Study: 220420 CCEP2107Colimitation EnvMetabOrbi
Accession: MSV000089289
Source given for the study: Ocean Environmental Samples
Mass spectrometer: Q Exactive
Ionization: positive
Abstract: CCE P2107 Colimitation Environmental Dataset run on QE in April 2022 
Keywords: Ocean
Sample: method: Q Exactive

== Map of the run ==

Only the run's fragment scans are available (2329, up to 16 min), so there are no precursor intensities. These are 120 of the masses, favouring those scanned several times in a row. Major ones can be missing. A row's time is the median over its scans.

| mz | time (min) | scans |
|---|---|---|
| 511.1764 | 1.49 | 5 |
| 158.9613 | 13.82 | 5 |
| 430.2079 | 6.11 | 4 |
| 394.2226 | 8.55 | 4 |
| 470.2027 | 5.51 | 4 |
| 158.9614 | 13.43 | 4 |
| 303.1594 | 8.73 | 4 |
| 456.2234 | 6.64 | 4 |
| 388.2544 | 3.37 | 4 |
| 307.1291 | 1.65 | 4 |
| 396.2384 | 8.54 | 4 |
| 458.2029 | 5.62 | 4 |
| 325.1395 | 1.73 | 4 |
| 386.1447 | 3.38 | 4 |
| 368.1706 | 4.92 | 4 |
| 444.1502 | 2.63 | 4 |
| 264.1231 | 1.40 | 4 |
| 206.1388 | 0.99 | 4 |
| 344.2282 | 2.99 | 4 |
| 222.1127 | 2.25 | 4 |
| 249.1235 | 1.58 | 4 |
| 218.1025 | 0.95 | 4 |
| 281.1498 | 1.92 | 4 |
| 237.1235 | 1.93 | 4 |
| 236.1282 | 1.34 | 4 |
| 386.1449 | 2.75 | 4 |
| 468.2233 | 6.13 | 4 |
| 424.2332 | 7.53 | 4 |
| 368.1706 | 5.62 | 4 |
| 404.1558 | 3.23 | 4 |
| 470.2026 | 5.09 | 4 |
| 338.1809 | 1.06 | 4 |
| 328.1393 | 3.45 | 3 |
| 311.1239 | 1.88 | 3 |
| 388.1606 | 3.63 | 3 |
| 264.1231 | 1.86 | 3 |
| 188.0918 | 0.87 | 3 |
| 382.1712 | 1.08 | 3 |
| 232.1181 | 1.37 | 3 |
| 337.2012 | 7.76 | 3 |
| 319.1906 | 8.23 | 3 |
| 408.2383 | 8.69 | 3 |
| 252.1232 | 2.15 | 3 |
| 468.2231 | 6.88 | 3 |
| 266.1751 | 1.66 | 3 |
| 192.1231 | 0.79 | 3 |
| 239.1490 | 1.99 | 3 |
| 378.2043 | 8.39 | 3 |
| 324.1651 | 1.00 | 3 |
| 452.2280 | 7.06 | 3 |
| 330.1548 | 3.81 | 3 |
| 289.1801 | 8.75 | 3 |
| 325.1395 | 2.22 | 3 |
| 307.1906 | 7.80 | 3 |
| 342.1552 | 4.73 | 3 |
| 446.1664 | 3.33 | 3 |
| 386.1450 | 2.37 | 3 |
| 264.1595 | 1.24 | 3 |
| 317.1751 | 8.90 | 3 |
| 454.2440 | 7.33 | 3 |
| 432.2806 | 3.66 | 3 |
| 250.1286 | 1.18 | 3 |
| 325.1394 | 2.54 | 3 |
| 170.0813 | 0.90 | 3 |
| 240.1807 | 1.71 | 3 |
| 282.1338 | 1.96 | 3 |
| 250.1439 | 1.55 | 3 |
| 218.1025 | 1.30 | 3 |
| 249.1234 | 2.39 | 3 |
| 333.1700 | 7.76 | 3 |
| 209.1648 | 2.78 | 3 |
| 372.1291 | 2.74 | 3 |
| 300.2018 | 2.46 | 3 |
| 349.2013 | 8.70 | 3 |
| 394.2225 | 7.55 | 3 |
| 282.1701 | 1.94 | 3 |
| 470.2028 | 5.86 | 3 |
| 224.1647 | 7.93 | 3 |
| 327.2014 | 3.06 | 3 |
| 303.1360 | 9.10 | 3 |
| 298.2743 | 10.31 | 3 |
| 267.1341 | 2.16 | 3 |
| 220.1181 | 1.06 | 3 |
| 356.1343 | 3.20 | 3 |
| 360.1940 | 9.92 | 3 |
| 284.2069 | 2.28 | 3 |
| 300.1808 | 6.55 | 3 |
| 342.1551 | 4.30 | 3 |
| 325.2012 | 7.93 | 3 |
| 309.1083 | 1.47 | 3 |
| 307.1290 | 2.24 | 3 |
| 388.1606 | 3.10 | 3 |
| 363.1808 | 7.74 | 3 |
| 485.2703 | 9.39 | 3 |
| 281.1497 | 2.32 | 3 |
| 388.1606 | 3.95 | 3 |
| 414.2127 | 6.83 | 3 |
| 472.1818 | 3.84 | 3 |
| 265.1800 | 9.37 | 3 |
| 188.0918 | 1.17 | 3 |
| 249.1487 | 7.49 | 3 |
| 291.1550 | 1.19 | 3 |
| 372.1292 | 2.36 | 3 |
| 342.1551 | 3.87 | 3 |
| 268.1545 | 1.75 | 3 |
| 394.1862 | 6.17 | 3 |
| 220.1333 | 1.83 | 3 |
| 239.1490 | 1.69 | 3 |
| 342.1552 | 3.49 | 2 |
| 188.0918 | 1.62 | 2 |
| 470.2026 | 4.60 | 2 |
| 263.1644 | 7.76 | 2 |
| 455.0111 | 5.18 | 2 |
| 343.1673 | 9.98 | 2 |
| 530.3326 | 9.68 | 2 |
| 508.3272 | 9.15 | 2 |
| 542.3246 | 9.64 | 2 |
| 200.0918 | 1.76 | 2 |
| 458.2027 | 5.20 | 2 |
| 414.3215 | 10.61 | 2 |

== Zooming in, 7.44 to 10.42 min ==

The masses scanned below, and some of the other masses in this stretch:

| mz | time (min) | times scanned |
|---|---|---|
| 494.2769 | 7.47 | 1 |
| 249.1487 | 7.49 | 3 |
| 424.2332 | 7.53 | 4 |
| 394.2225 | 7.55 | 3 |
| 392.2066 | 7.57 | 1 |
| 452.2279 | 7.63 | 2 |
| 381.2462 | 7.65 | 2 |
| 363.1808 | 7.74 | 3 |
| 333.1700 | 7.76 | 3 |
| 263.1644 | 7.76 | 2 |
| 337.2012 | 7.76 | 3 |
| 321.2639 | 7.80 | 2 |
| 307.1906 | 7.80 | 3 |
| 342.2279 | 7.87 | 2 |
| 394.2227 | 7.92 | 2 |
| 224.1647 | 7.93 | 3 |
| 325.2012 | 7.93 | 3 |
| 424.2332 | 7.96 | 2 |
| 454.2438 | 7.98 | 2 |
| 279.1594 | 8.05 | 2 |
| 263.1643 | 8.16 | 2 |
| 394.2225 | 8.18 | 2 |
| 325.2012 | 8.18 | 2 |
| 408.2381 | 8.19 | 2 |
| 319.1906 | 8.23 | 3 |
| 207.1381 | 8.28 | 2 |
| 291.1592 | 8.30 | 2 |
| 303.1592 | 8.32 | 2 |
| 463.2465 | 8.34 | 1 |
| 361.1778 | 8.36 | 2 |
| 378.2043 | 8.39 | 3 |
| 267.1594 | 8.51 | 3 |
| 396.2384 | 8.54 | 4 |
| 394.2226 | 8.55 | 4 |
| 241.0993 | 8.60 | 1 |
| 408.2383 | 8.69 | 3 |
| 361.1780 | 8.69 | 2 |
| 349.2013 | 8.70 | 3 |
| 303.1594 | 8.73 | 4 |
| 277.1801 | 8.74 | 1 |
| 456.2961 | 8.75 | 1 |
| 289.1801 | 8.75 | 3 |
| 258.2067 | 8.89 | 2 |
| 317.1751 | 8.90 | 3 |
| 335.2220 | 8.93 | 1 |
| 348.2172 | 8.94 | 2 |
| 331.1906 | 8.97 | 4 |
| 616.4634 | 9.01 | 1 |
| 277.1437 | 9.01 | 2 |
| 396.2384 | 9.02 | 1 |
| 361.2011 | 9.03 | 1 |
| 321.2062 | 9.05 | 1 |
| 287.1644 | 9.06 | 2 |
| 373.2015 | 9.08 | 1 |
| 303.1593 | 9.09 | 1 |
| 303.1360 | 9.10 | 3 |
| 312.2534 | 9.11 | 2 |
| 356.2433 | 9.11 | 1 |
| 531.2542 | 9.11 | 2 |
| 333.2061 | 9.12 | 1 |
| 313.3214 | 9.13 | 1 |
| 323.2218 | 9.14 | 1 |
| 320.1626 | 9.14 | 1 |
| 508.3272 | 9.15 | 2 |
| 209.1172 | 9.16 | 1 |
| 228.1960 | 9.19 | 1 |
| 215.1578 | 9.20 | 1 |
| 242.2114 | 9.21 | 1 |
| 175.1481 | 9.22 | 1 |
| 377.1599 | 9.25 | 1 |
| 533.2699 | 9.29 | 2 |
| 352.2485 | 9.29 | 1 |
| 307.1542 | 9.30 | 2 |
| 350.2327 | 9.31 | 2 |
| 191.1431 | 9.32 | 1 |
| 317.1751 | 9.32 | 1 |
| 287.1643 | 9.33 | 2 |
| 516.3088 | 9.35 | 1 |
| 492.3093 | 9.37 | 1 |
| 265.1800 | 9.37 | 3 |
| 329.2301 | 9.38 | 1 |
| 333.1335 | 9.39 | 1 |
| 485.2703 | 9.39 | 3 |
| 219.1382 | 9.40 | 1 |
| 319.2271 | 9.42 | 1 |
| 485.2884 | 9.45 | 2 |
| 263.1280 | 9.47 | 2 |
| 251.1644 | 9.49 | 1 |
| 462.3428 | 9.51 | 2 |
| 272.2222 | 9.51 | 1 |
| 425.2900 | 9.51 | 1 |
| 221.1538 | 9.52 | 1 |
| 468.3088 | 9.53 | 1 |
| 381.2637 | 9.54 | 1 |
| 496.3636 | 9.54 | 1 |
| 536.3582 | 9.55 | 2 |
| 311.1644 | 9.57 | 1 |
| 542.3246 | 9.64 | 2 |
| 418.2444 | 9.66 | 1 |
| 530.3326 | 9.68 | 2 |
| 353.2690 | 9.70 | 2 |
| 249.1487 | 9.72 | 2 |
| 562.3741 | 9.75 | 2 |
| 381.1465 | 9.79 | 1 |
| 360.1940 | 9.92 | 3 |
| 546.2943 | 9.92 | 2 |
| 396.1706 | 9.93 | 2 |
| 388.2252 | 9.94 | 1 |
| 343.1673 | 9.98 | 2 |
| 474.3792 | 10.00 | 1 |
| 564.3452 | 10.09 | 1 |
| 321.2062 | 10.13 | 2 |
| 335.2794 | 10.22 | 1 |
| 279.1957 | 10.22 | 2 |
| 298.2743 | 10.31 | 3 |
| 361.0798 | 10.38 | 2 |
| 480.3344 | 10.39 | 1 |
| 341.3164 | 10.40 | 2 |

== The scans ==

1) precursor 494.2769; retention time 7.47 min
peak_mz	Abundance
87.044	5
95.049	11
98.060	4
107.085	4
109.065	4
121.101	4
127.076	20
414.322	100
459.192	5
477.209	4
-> Fragments with one fitting formula: 127.076 C7H11O2+, 95.049 C6H7O+.

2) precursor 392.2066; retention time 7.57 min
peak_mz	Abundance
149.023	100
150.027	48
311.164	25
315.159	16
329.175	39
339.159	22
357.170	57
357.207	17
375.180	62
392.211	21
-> Ion C21H30NO6+, likely [M+NH4]+ of C21H26O6; structure open. (p = 0.88).
Annotated peaks:
  149.023 = C8H5O3+
  311.164 = C20H23O3+
  315.159 = C19H23O4+ (loss of C2H7NO2)
  329.175 = C20H25O4+ (loss of CH5NO2)
  339.159 = C21H23O4+ (loss of 2 H2O + NH3)
  357.170 = C21H25O5+ (loss of H2O + NH3)
  375.180 = C21H27O6+ (loss of NH3)
  392.211 = C21H30NO6+ precursor

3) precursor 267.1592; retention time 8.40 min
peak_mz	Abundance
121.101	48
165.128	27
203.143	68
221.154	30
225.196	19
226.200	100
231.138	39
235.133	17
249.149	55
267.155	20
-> The ion is C15H23O4+. (p = 1.00). Class: Prenol lipids.
Annotated peaks:
  121.101 = C9H13+
  165.128 = C11H17O+
  203.143 = C14H19O+ (loss of CH2O2 + H2O)
  221.154 = C14H21O2+ (loss of CH2O2)
  231.138 = C15H19O2+ (loss of 2 H2O)
  235.133 = C14H19O3+ (loss of CH4O)
  249.149 = C15H21O3+ (loss of H2O)

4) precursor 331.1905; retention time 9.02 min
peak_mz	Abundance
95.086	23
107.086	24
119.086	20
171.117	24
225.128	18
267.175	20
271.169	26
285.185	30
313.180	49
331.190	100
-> The ion is C20H27O4+. (p = 1.00).
Annotated peaks:
  95.086 = C7H11+
  107.086 = C8H11+
  119.086 = C9H11+
  171.117 = C13H15+
  225.128 = C16H17O+
  267.175 = C19H23O+ (loss of CH2O2 + H2O)
  271.169 = C18H23O2+ (loss of C2H4O2)
  285.185 = C19H25O2+ (loss of CH2O2)
  313.180 = C20H25O3+ (loss of H2O)
  331.190 = C20H27O4+ precursor

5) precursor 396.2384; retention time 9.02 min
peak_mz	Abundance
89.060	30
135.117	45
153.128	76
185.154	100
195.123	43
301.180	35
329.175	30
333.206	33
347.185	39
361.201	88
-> The ion is C21H34NO6+. (p = 1.00).
Annotated peaks:
  135.117 = C10H15+
  153.128 = C10H17O+
  185.154 = C11H21O2+
  195.123 = C8H19O5+
  301.180 = C19H25O3+
  329.175 = C20H25O4+
  333.206 = C20H29O4+ (loss of CH5NO2)
  347.185 = C20H27O5+
  361.201 = C21H29O5+ (loss of H2O + NH3)

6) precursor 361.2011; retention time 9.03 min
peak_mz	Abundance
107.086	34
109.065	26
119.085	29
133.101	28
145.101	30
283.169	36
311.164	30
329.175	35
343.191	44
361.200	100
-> The ion is C21H29O5+. (p = 1.00).
Annotated peaks:
  107.086 = C8H11+
  109.065 = C7H9O+
  119.085 = C9H11+
  283.169 = C19H23O2+ (loss of C2H6O3)
  311.164 = C20H23O3+
  329.175 = C20H25O4+ (loss of CH4O)
  343.191 = C21H27O4+ (loss of H2O)
  361.200 = C21H29O5+ precursor

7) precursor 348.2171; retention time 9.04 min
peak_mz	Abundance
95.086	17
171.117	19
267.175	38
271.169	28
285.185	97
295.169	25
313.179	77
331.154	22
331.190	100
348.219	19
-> Ion C20H30NO4+, likely [M+NH4]+ of C20H26O4; structure open. (p = 0.97).
Annotated peaks:
  95.086 = C7H11+
  171.117 = C13H15+
  267.175 = C19H23O+
  271.169 = C18H23O2+ (loss of C2H7NO2)
  285.185 = C19H25O2+ (loss of CH5NO2)
  295.169 = C20H23O2+ (loss of 2 H2O + NH3)
  331.190 = C20H27O4+ (loss of NH3)
  348.219 = C20H30NO4+ precursor

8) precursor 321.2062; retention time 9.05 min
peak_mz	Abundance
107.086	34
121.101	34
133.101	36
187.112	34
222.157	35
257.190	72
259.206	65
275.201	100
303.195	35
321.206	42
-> The ion is C19H29O4+. (p = 1.00).
Annotated peaks:
  107.086 = C8H11+
  121.101 = C9H13+
  187.112 = C13H15O+
  257.190 = C18H25O+ (loss of CH2O2 + H2O)
  259.206 = C18H27O+ (loss of CH2O3)
  275.201 = C18H27O2+ (loss of CH2O2)
  303.195 = C19H27O3+ (loss of H2O)
  321.206 = C19H29O4+ precursor

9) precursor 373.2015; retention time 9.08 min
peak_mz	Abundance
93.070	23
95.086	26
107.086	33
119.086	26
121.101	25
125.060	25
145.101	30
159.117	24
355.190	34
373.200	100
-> The ion is C22H29O5+. (p = 1.00).
Annotated peaks:
  93.070 = C7H9+
  95.086 = C7H11+
  107.086 = C8H11+
  119.086 = C9H11+
  121.101 = C9H13+
  125.060 = C7H9O2+
  159.117 = C12H15+
  355.190 = C22H27O4+ (loss of H2O)
  373.200 = C22H29O5+ precursor

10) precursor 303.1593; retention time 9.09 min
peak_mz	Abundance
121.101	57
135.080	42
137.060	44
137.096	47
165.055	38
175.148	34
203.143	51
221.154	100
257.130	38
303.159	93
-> The ion is C18H23O4+. (p = 0.99).
Annotated peaks:
  121.101 = C9H13+
  135.080 = C9H11O+
  137.060 = C8H9O2+
  137.096 = C9H13O+
  165.055 = C9H9O3+
  175.148 = C13H19+
  203.143 = C14H19O+
  221.154 = C14H21O2+ (loss of C4H2O2)
  303.159 = C18H23O4+ precursor

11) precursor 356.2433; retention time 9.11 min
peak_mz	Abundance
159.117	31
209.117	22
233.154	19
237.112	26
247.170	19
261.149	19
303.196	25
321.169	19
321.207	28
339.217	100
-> Ion C19H34NO5+, likely [M+NH4]+ of C19H30O5; structure open. (p = 0.86).
Annotated peaks:
  159.117 = C12H15+
  209.117 = C12H17O3+
  247.170 = C16H23O2+
  261.149 = C16H21O3+
  303.196 = C19H27O3+ (loss of 2 H2O + NH3)
  321.207 = C19H29O4+ (loss of H2O + NH3)
  339.217 = C19H31O5+ (loss of NH3)

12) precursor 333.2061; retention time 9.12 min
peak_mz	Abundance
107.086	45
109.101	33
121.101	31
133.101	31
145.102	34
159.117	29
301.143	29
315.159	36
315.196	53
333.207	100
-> The ion is C20H29O4+. (p = 1.00).
Annotated peaks:
  107.086 = C8H11+
  109.101 = C8H13+
  121.101 = C9H13+
  159.117 = C12H15+
  315.196 = C20H27O3+ (loss of H2O)
  333.207 = C20H29O4+ precursor

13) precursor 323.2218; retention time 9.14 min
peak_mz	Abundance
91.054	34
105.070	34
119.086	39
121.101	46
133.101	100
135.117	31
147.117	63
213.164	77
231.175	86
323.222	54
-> The ion is C19H31O4+. (p = 1.00).
Annotated peaks:
  91.054 = C7H7+
  105.070 = C8H9+
  119.086 = C9H11+
  121.101 = C9H13+
  135.117 = C10H15+
  147.117 = C11H15+
  213.164 = C16H21+
  231.175 = C16H23O+ (loss of C3H8O3)
  323.222 = C19H31O4+ precursor

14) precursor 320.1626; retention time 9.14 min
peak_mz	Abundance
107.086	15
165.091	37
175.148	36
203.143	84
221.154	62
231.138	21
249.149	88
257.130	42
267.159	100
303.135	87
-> The ion is C15H27ClNO4+. (p = 0.99).
Annotated peaks:
  107.086 = C8H11+
  165.091 = C10H13O2+
  175.148 = C13H19+
  203.143 = C14H19O+
  221.154 = C14H21O2+
  257.130 = C14H22ClO2+ (loss of CH5NO2)
  303.135 = C15H24ClO4+ (loss of NH3)

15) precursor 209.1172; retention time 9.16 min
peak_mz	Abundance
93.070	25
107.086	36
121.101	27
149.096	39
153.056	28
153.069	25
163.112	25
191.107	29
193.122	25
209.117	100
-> The ion is C12H17O3+. (p = 1.00).
Annotated peaks:
  93.070 = C7H9+
  107.086 = C8H11+
  121.101 = C9H13+ (loss of C3H4O3)
  149.096 = C10H13O+ (loss of C2H4O2)
  163.112 = C11H15O+ (loss of CH2O2)
  191.107 = C12H15O2+ (loss of H2O)
  209.117 = C12H17O3+ precursor

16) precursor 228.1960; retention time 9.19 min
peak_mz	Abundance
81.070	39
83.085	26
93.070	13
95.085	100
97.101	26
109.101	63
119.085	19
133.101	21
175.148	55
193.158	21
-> The ion is C13H26NO2+. (p = 1.00). Class: Fatty Acyls.
Annotated peaks:
  81.070 = C6H9+
  83.085 = C6H11+
  93.070 = C7H9+
  95.085 = C7H11+
  97.101 = C7H13+
  109.101 = C8H13+
  119.085 = C9H11+
  175.148 = C13H19+ (loss of 2 H2O + NH3)
  193.158 = C13H21O+ (loss of H2O + NH3)

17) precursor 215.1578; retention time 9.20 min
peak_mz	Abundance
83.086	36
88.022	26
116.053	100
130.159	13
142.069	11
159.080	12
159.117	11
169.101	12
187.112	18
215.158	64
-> Ion C11H23N2S+, likely [M+H]+ of C11H22N2S; structure open. (p = 0.97).
Annotated peaks:
  83.086 = C6H11+
  88.022 = C3H6NS+
  116.053 = C5H10NS+ (loss of C6H13N)
  130.159 = C8H20N+ (loss of C3H3NS)
  142.069 = C7H12NS+ (loss of C4H11N)
  215.158 = C11H23N2S+ precursor

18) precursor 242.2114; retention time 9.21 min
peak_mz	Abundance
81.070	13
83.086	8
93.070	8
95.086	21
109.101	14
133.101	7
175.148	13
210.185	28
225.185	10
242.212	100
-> The ion is C14H28NO2+. (p = 1.00).
Annotated peaks:
  81.070 = C6H9+
  83.086 = C6H11+
  93.070 = C7H9+
  95.086 = C7H11+
  109.101 = C8H13+
  175.148 = C13H19+
  210.185 = C13H24NO+ (loss of CH4O)
  225.185 = C14H25O2+ (loss of NH3)
  242.212 = C14H28NO2+ precursor

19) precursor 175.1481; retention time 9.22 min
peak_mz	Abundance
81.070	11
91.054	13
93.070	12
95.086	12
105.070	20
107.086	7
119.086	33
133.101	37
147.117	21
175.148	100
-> The ion is C13H19+. May be an in-source fragment. (p = 1.00).
Annotated peaks:
  81.070 = C6H9+ (loss of C7H10)
  91.054 = C7H7+ (loss of C6H12)
  93.070 = C7H9+ (loss of C6H10)
  95.086 = C7H11+ (loss of C6H8)
  105.070 = C8H9+ (loss of C5H10)
  107.086 = C8H11+ (loss of C5H8)
  119.086 = C9H11+ (loss of C4H8)
  147.117 = C11H15+ (loss of C2H4)
  175.148 = C13H19+ precursor

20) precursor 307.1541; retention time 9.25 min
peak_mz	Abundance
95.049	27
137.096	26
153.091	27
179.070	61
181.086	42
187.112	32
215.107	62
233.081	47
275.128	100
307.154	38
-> Ion C17H23O5+, likely [M+H]+ of C17H22O5; structure open. (p = 0.92).
Annotated peaks:
  95.049 = C6H7O+
  137.096 = C9H13O+
  153.091 = C9H13O2+
  179.070 = C10H11O3+
  181.086 = C10H13O3+
  187.112 = C13H15O+
  215.107 = C14H15O2+ (loss of C3H8O3)
  233.081 = C13H13O4+ (loss of C4H10O)
  275.128 = C16H19O4+ (loss of CH4O)
  307.154 = C17H23O5+ precursor

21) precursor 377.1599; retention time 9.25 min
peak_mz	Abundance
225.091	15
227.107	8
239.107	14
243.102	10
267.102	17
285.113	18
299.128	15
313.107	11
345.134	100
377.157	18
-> The ion is C20H25O7+. (p = 0.98).
Annotated peaks:
  225.091 = C15H13O2+
  227.107 = C15H15O2+
  239.107 = C16H15O2+
  243.102 = C15H15O3+
  267.102 = C17H15O3+
  285.113 = C17H17O4+ (loss of C3H8O3)
  299.128 = C18H19O4+ (loss of C2H6O3)
  313.107 = C18H17O5+
  345.134 = C19H21O6+ (loss of CH4O)
  377.157 = C20H25O7+ precursor

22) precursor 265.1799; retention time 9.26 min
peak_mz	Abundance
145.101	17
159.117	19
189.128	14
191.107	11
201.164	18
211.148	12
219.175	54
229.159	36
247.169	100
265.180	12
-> Ion C16H25O3+, likely [M+H]+ of C16H24O3; structure open. (p = 0.90).
Annotated peaks:
  159.117 = C12H15+
  189.128 = C13H17O+ (loss of C3H8O2)
  191.107 = C12H15O2+ (loss of C4H10O)
  201.164 = C15H21+ (loss of CH2O2 + H2O)
  211.148 = C16H19+ (loss of 3 H2O)
  219.175 = C15H23O+ (loss of CH2O2)
  229.159 = C16H21O+ (loss of 2 H2O)
  247.169 = C16H23O2+ (loss of H2O)
  265.180 = C16H25O3+ precursor

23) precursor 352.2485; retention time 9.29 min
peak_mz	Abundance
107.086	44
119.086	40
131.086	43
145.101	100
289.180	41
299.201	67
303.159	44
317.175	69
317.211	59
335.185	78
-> Ion C20H34NO4+, likely [M+NH4]+ of C20H30O4; structure open. (p = 0.95).
Annotated peaks:
  107.086 = C8H11+
  119.086 = C9H11+
  131.086 = C10H11+
  289.180 = C18H25O3+
  299.201 = C20H27O2+ (loss of 2 H2O + NH3)
  317.211 = C20H29O3+ (loss of H2O + NH3)

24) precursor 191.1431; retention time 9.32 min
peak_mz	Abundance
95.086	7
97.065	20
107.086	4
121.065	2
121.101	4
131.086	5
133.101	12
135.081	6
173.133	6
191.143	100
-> The ion is C13H19O+. (p = 1.00).
Annotated peaks:
  95.086 = C7H11+ (loss of C6H8O)
  97.065 = C6H9O+ (loss of C7H10)
  107.086 = C8H11+ (loss of C5H8O)
  121.065 = C8H9O+ (loss of C5H10)
  121.101 = C9H13+ (loss of C4H6O)
  131.086 = C10H11+ (loss of C3H8O)
  135.081 = C9H11O+ (loss of C4H8)
  173.133 = C13H17+ (loss of H2O)
  191.143 = C13H19O+ precursor

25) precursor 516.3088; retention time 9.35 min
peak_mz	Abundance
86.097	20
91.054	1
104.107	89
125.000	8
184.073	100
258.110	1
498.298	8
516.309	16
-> Fragments are those of a lysophosphatidylcholine. Mass fits LPC 18:4, C26H46NO7P, as [M+H]+.
Annotated peaks:
  86.097 = C5H12N+
  104.107 = C5H14NO+
  125.000 = C2H6O4P+
  184.073 = C5H15NO4P+
  498.298 = C26H45NO6P+ (loss of H2O)
  516.309 = C26H47NO7P+ precursor

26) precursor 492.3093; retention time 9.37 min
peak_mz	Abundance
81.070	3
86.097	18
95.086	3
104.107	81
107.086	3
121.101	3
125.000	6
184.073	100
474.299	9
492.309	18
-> LPC 16:2, C24H46NO7P, [M+H]+; lysophosphatidylcholine by its class-specific fragments.
Annotated peaks:
  86.097 = C5H12N+
  104.107 = C5H14NO+
  125.000 = C2H6O4P+
  184.073 = C5H15NO4P+
  474.299 = C24H45NO6P+ (loss of H2O)
  492.309 = C24H47NO7P+ precursor

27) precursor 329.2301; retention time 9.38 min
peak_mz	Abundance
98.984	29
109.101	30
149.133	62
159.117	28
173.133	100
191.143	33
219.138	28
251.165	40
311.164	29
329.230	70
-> Ion C16H34NaO5+, likely [M+Na]+ of C16H34O5; structure open. This ion alone may not settle the call. (p = 0.83).
Annotated peaks:
  109.101 = C8H13+
  149.133 = C11H17+
  159.117 = C12H15+
  173.133 = C13H17+
  191.143 = C13H19O+
  329.230 = C16H34NaO5+ precursor

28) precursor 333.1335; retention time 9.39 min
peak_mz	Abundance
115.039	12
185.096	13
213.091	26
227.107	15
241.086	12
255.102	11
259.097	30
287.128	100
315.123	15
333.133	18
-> Ion C18H21O6+, likely [M+H]+ of C18H20O6; structure open. (p = 0.90).
Annotated peaks:
  115.039 = C5H7O3+
  185.096 = C13H13O+
  213.091 = C14H13O2+
  227.107 = C15H15O2+
  241.086 = C15H13O3+ (loss of C3H8O3)
  255.102 = C16H15O3+ (loss of C2H6O3)
  259.097 = C15H15O4+ (loss of C3H6O2)
  287.128 = C17H19O4+ (loss of CH2O2)
  315.123 = C18H19O5+ (loss of H2O)
  333.133 = C18H21O6+ precursor

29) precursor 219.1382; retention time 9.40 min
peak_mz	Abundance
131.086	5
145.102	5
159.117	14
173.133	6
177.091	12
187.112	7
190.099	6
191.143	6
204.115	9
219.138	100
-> The ion is C14H19O2+. (p = 1.00).
Annotated peaks:
  131.086 = C10H11+ (loss of C4H8O2)
  159.117 = C12H15+ (loss of C2H4O2)
  173.133 = C13H17+ (loss of CH2O2)
  177.091 = C11H13O2+ (loss of C3H6)
  187.112 = C13H15O+ (loss of CH4O)
  190.099 = C12H14O2+•
  191.143 = C13H19O+ (loss of CO)
  204.115 = C13H16O2+•
  219.138 = C14H19O2+ precursor

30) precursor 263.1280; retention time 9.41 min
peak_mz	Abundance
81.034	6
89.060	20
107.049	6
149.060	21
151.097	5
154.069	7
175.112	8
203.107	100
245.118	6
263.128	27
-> The ion is C15H19O4+. (p = 1.00).
Annotated peaks:
  81.034 = C5H5O+
  107.049 = C7H7O+
  149.060 = C9H9O2+
  175.112 = C12H15O+ (loss of C3H4O3)
  203.107 = C13H15O2+ (loss of C2H4O2)
  245.118 = C15H17O3+ (loss of H2O)
  263.128 = C15H19O4+ precursor

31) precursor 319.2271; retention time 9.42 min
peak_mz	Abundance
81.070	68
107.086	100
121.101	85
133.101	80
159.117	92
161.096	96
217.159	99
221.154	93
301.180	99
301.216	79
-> The ion is C20H31O3+. (p = 1.00).
Annotated peaks:
  81.070 = C6H9+
  107.086 = C8H11+
  121.101 = C9H13+
  159.117 = C12H15+
  161.096 = C11H13O+
  217.159 = C15H21O+
  221.154 = C14H21O2+ (loss of C6H10O)
  301.216 = C20H29O2+ (loss of H2O)

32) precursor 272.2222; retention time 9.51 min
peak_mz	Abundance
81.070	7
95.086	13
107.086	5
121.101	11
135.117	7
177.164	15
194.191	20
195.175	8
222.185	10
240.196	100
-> The ion is C15H30NO3+. (p = 1.00).
Annotated peaks:
  81.070 = C6H9+
  95.086 = C7H11+
  107.086 = C8H11+
  121.101 = C9H13+
  135.117 = C10H15+
  177.164 = C13H21+
  194.191 = C13H24N+ (loss of C2H6O3)
  195.175 = C13H23O+ (loss of C2H7NO2)
  222.185 = C14H24NO+
  240.196 = C14H26NO2+ (loss of CH4O)

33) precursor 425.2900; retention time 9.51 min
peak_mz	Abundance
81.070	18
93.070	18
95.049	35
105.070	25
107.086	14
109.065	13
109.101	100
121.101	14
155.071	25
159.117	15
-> Ion C24H41O6+, likely [M+H]+ of C24H40O6; structure open. (p = 0.92).
Annotated peaks:
  81.070 = C6H9+
  93.070 = C7H9+
  95.049 = C6H7O+
  105.070 = C8H9+
  107.086 = C8H11+
  109.065 = C7H9O+
  109.101 = C8H13+
  121.101 = C9H13+
  155.071 = C8H11O3+
  159.117 = C12H15+

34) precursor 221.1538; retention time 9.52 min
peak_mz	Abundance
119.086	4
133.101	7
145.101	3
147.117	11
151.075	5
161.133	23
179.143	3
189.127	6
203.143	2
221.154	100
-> The ion is C14H21O2+. (p = 1.00).
Annotated peaks:
  119.086 = C9H11+
  147.117 = C11H15+ (loss of C3H6O2)
  151.075 = C9H11O2+ (loss of C5H10)
  161.133 = C12H17+ (loss of C2H4O2)
  179.143 = C12H19O+ (loss of C2H2O)
  189.127 = C13H17O+ (loss of CH4O)
  203.143 = C14H19O+ (loss of H2O)
  221.154 = C14H21O2+ precursor

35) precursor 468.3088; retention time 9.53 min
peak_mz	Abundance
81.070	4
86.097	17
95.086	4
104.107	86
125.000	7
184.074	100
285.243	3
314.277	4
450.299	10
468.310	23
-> Level 3: LPC 14:0 | C22H46NO7P | [M+H]+. Branching and the place of the chain on the backbone are not determined.
Annotated peaks:
  86.097 = C5H12N+
  95.086 = C7H11+
  104.107 = C5H14NO+
  125.000 = C2H6O4P+
  184.074 = C5H15NO4P+
  450.299 = C22H45NO6P+ (loss of H2O)
  468.310 = C22H47NO7P+ precursor

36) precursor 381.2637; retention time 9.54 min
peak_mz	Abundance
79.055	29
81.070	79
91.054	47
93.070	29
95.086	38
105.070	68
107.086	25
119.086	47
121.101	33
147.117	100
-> Ion C22H37O5+, likely [M+H]+ of C22H36O5; structure open. (p = 0.77).
Annotated peaks:
  79.055 = C6H7+
  81.070 = C6H9+
  91.054 = C7H7+
  93.070 = C7H9+
  95.086 = C7H11+
  105.070 = C8H9+
  107.086 = C8H11+
  119.086 = C9H11+
  121.101 = C9H13+
  147.117 = C11H15+

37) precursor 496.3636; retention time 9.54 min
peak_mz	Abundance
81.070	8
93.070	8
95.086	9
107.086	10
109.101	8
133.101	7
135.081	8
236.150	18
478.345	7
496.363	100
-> [M+H]+ of LDGTS 18:3, C28H49NO6 (rule-based lipid annotation).
Annotated peaks:
  81.070 = C6H9+
  93.070 = C7H9+
  95.086 = C7H11+
  107.086 = C8H11+
  109.101 = C8H13+
  135.081 = C9H11O+
  236.150 = C10H22NO5+
  496.363 = C28H50NO6+ precursor

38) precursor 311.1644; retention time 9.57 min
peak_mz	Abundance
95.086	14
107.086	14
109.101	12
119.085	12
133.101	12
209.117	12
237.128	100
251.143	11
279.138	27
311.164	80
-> The ion is C20H23O3+. (p = 0.99).
Annotated peaks:
  95.086 = C7H11+
  107.086 = C8H11+
  109.101 = C8H13+
  119.085 = C9H11+
  209.117 = C12H17O3+
  237.128 = C17H17O+ (loss of C3H6O2)
  251.143 = C18H19O+ (loss of C2H4O2)
  279.138 = C19H19O2+ (loss of CH4O)
  311.164 = C20H23O3+ precursor

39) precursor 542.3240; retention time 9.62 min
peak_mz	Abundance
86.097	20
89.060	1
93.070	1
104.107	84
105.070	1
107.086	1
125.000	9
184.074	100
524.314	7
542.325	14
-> Level 3: LPC 20:5 | C28H48NO7P | [M+H]+.
Annotated peaks:
  86.097 = C5H12N+
  104.107 = C5H14NO+
  125.000 = C2H6O4P+
  184.074 = C5H15NO4P+
  524.314 = C28H47NO6P+ (loss of H2O)
  542.325 = C28H49NO7P+ precursor

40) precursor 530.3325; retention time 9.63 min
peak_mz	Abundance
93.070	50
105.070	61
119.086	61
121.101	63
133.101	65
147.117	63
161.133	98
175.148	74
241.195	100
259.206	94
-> Ion C27H48NO9+, likely [M+NH4]+ of C27H44O9; structure open. (p = 0.97).
Annotated peaks:
  93.070 = C7H9+
  105.070 = C8H9+
  119.086 = C9H11+
  121.101 = C9H13+
  147.117 = C11H15+
  161.133 = C12H17+
  175.148 = C13H19+
  241.195 = C18H25+
  259.206 = C18H27O+

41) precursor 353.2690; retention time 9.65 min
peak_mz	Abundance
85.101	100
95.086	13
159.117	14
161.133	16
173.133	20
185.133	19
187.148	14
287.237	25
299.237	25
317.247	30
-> Ion C21H37O4+, likely [M+H]+ of C21H36O4; structure open. (p = 0.88).
Annotated peaks:
  85.101 = C6H13+
  95.086 = C7H11+
  159.117 = C12H15+
  161.133 = C12H17+
  173.133 = C13H17+
  185.133 = C14H17+
  187.148 = C14H19+
  287.237 = C20H31O+
  299.237 = C21H31O+ (loss of 3 H2O)
  317.247 = C21H33O2+ (loss of 2 H2O)

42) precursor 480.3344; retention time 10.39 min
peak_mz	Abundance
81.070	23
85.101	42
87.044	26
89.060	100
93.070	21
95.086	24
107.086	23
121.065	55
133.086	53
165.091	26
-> Fragments with one fitting formula: 165.091 C10H13O2+, 121.065 C8H9O+, 107.086 C8H11+, 95.086 C7H11+, 93.070 C7H9+, 89.060 C4H9O2+, 87.044 C4H7O2+, 85.101 C6H13+, 81.070 C6H9+. Candidate ion formulas, none certain: C24H50NO6S+ 0.09. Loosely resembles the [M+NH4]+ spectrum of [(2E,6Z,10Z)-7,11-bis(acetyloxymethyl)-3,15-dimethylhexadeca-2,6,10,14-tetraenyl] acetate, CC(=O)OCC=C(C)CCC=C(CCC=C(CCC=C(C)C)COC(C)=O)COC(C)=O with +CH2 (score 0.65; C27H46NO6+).

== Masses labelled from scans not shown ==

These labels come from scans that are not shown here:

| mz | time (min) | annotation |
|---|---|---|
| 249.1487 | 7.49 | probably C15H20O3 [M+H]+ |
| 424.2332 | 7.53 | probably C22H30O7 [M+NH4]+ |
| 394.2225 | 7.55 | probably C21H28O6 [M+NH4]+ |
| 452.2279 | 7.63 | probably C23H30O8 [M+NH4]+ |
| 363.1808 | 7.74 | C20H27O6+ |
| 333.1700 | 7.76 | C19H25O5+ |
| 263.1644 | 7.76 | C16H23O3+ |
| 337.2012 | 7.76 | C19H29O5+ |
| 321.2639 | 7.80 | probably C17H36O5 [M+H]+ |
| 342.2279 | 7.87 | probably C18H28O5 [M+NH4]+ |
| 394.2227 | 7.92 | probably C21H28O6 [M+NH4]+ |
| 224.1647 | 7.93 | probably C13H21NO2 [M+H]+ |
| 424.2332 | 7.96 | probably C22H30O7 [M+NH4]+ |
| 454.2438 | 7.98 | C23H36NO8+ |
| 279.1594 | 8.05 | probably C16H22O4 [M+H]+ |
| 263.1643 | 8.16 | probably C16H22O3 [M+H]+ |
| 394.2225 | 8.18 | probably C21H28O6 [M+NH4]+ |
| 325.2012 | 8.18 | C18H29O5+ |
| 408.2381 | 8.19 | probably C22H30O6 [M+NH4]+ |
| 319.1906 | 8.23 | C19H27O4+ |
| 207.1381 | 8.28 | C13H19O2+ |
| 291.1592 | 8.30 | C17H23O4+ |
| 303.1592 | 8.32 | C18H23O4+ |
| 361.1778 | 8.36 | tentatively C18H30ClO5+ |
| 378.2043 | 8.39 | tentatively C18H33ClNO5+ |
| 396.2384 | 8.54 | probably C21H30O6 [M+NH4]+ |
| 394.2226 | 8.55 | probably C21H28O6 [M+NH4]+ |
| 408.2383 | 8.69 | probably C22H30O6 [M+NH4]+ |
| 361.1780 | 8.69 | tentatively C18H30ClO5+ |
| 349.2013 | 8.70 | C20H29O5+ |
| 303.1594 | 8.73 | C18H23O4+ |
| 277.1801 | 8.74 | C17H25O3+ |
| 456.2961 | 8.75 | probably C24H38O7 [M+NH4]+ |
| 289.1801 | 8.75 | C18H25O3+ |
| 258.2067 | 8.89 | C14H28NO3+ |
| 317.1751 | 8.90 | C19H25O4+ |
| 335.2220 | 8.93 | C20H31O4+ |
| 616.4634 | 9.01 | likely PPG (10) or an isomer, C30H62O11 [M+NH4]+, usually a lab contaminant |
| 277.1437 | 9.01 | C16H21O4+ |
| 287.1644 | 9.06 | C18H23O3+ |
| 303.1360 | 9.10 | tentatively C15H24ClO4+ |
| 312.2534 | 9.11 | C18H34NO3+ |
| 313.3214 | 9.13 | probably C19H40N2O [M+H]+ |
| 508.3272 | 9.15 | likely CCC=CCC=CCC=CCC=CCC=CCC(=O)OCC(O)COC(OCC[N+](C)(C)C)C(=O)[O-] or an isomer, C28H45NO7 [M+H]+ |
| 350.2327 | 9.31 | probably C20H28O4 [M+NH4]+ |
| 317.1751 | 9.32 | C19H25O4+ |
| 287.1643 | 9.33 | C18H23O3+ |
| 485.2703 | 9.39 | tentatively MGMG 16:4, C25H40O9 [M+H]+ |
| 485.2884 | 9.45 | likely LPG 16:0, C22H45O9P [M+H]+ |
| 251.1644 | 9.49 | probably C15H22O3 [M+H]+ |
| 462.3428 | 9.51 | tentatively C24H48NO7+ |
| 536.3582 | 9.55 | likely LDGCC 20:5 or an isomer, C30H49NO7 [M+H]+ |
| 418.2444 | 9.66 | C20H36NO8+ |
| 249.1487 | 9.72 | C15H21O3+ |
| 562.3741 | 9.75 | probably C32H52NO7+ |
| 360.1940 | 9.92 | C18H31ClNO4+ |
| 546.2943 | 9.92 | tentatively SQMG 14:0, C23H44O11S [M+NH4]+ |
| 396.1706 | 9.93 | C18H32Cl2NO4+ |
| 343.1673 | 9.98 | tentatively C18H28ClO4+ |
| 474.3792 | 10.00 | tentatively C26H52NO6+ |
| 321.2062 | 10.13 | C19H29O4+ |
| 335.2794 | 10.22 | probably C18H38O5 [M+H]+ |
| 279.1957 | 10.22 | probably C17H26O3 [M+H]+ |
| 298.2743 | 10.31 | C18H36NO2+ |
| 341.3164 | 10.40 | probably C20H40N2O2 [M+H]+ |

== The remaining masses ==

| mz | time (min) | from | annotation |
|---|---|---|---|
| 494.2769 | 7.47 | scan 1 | unknown |
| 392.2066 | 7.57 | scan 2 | probably C21H26O6 [M+NH4]+ |
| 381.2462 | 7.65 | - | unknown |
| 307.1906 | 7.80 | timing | probably [M+H-H2O]+ of the molecule that gives 342.2279 (C18H28O5) |
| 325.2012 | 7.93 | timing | probably [M+H]+ of the molecule that gives 342.2279 (C18H28O5) |
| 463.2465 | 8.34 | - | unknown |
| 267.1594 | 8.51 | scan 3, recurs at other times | C15H23O4+ (perhaps background, or a peak's tail) |
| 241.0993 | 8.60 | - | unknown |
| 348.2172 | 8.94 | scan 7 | probably C20H26O4 [M+NH4]+ |
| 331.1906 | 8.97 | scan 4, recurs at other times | C20H27O4+ (perhaps background, or a peak's tail) |
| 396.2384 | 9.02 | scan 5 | C21H34NO6+ |
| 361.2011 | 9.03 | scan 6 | C21H29O5+ |
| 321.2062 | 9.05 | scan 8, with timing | probably [M+H-H2O]+ of the molecule that gives 356.2433 (C19H30O5) |
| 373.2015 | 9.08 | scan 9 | C22H29O5+ |
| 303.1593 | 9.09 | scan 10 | C18H23O4+ |
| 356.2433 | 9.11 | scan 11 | probably C19H30O5 [M+NH4]+ |
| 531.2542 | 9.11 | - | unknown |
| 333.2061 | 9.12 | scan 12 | C20H29O4+ |
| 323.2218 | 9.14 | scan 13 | C19H31O4+ |
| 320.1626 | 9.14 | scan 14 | C15H27ClNO4+ |
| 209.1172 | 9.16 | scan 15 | C12H17O3+ |
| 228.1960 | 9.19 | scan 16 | C13H26NO2+ |
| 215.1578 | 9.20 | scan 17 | probably C11H22N2S [M+H]+ |
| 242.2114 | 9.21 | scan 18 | C14H28NO2+ |
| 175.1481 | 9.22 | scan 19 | C13H19+ |
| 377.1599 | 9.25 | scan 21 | C20H25O7+ |
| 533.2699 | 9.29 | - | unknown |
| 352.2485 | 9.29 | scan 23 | probably C20H30O4 [M+NH4]+ |
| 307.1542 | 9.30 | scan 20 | probably C17H22O5 [M+H]+ |
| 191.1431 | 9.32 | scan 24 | C13H19O+ |
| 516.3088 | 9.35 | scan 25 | LPC 18:4, C26H46NO7P [M+H]+ |
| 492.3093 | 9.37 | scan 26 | LPC 16:2, C24H46NO7P [M+H]+ |
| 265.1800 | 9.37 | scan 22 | probably C16H24O3 [M+H]+ |
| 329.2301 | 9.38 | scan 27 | probably C16H34O5 [M+Na]+ |
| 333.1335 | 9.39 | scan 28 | probably C18H20O6 [M+H]+ |
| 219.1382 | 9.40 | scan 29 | C14H19O2+ |
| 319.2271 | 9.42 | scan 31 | C20H31O3+ |
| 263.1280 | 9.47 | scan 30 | C15H19O4+ |
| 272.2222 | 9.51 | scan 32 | C15H30NO3+ |
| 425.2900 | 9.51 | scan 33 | probably C24H40O6 [M+H]+ |
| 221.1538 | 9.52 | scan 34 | C14H21O2+ |
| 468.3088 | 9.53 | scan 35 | LPC 14:0, C22H46NO7P [M+H]+ |
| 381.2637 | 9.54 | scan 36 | probably C22H36O5 [M+H]+ |
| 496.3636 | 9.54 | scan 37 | LDGTS 18:3, C28H49NO6 [M+H]+ |
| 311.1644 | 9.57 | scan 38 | C20H23O3+ |
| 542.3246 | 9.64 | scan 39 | LPC 20:5, C28H48NO7P [M+H]+ |
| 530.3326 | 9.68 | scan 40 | probably C27H44O9 [M+NH4]+ |
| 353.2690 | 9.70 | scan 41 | probably C21H36O4 [M+H]+ |
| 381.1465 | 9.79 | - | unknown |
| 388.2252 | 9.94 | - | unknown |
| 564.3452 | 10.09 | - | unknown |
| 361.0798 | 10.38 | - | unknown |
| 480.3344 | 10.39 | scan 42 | unknown |

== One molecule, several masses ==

- At 7.87 min, 3 masses probably come from one molecule, C18H28O5: 342.2279 [M+NH4]+, 325.2012 [M+H]+ and 307.1906 [M+H-H2O]+.
- At 9.11 min, 2 masses probably come from one molecule, C19H30O5: 356.2433 [M+NH4]+ and 321.2062 [M+H-H2O]+.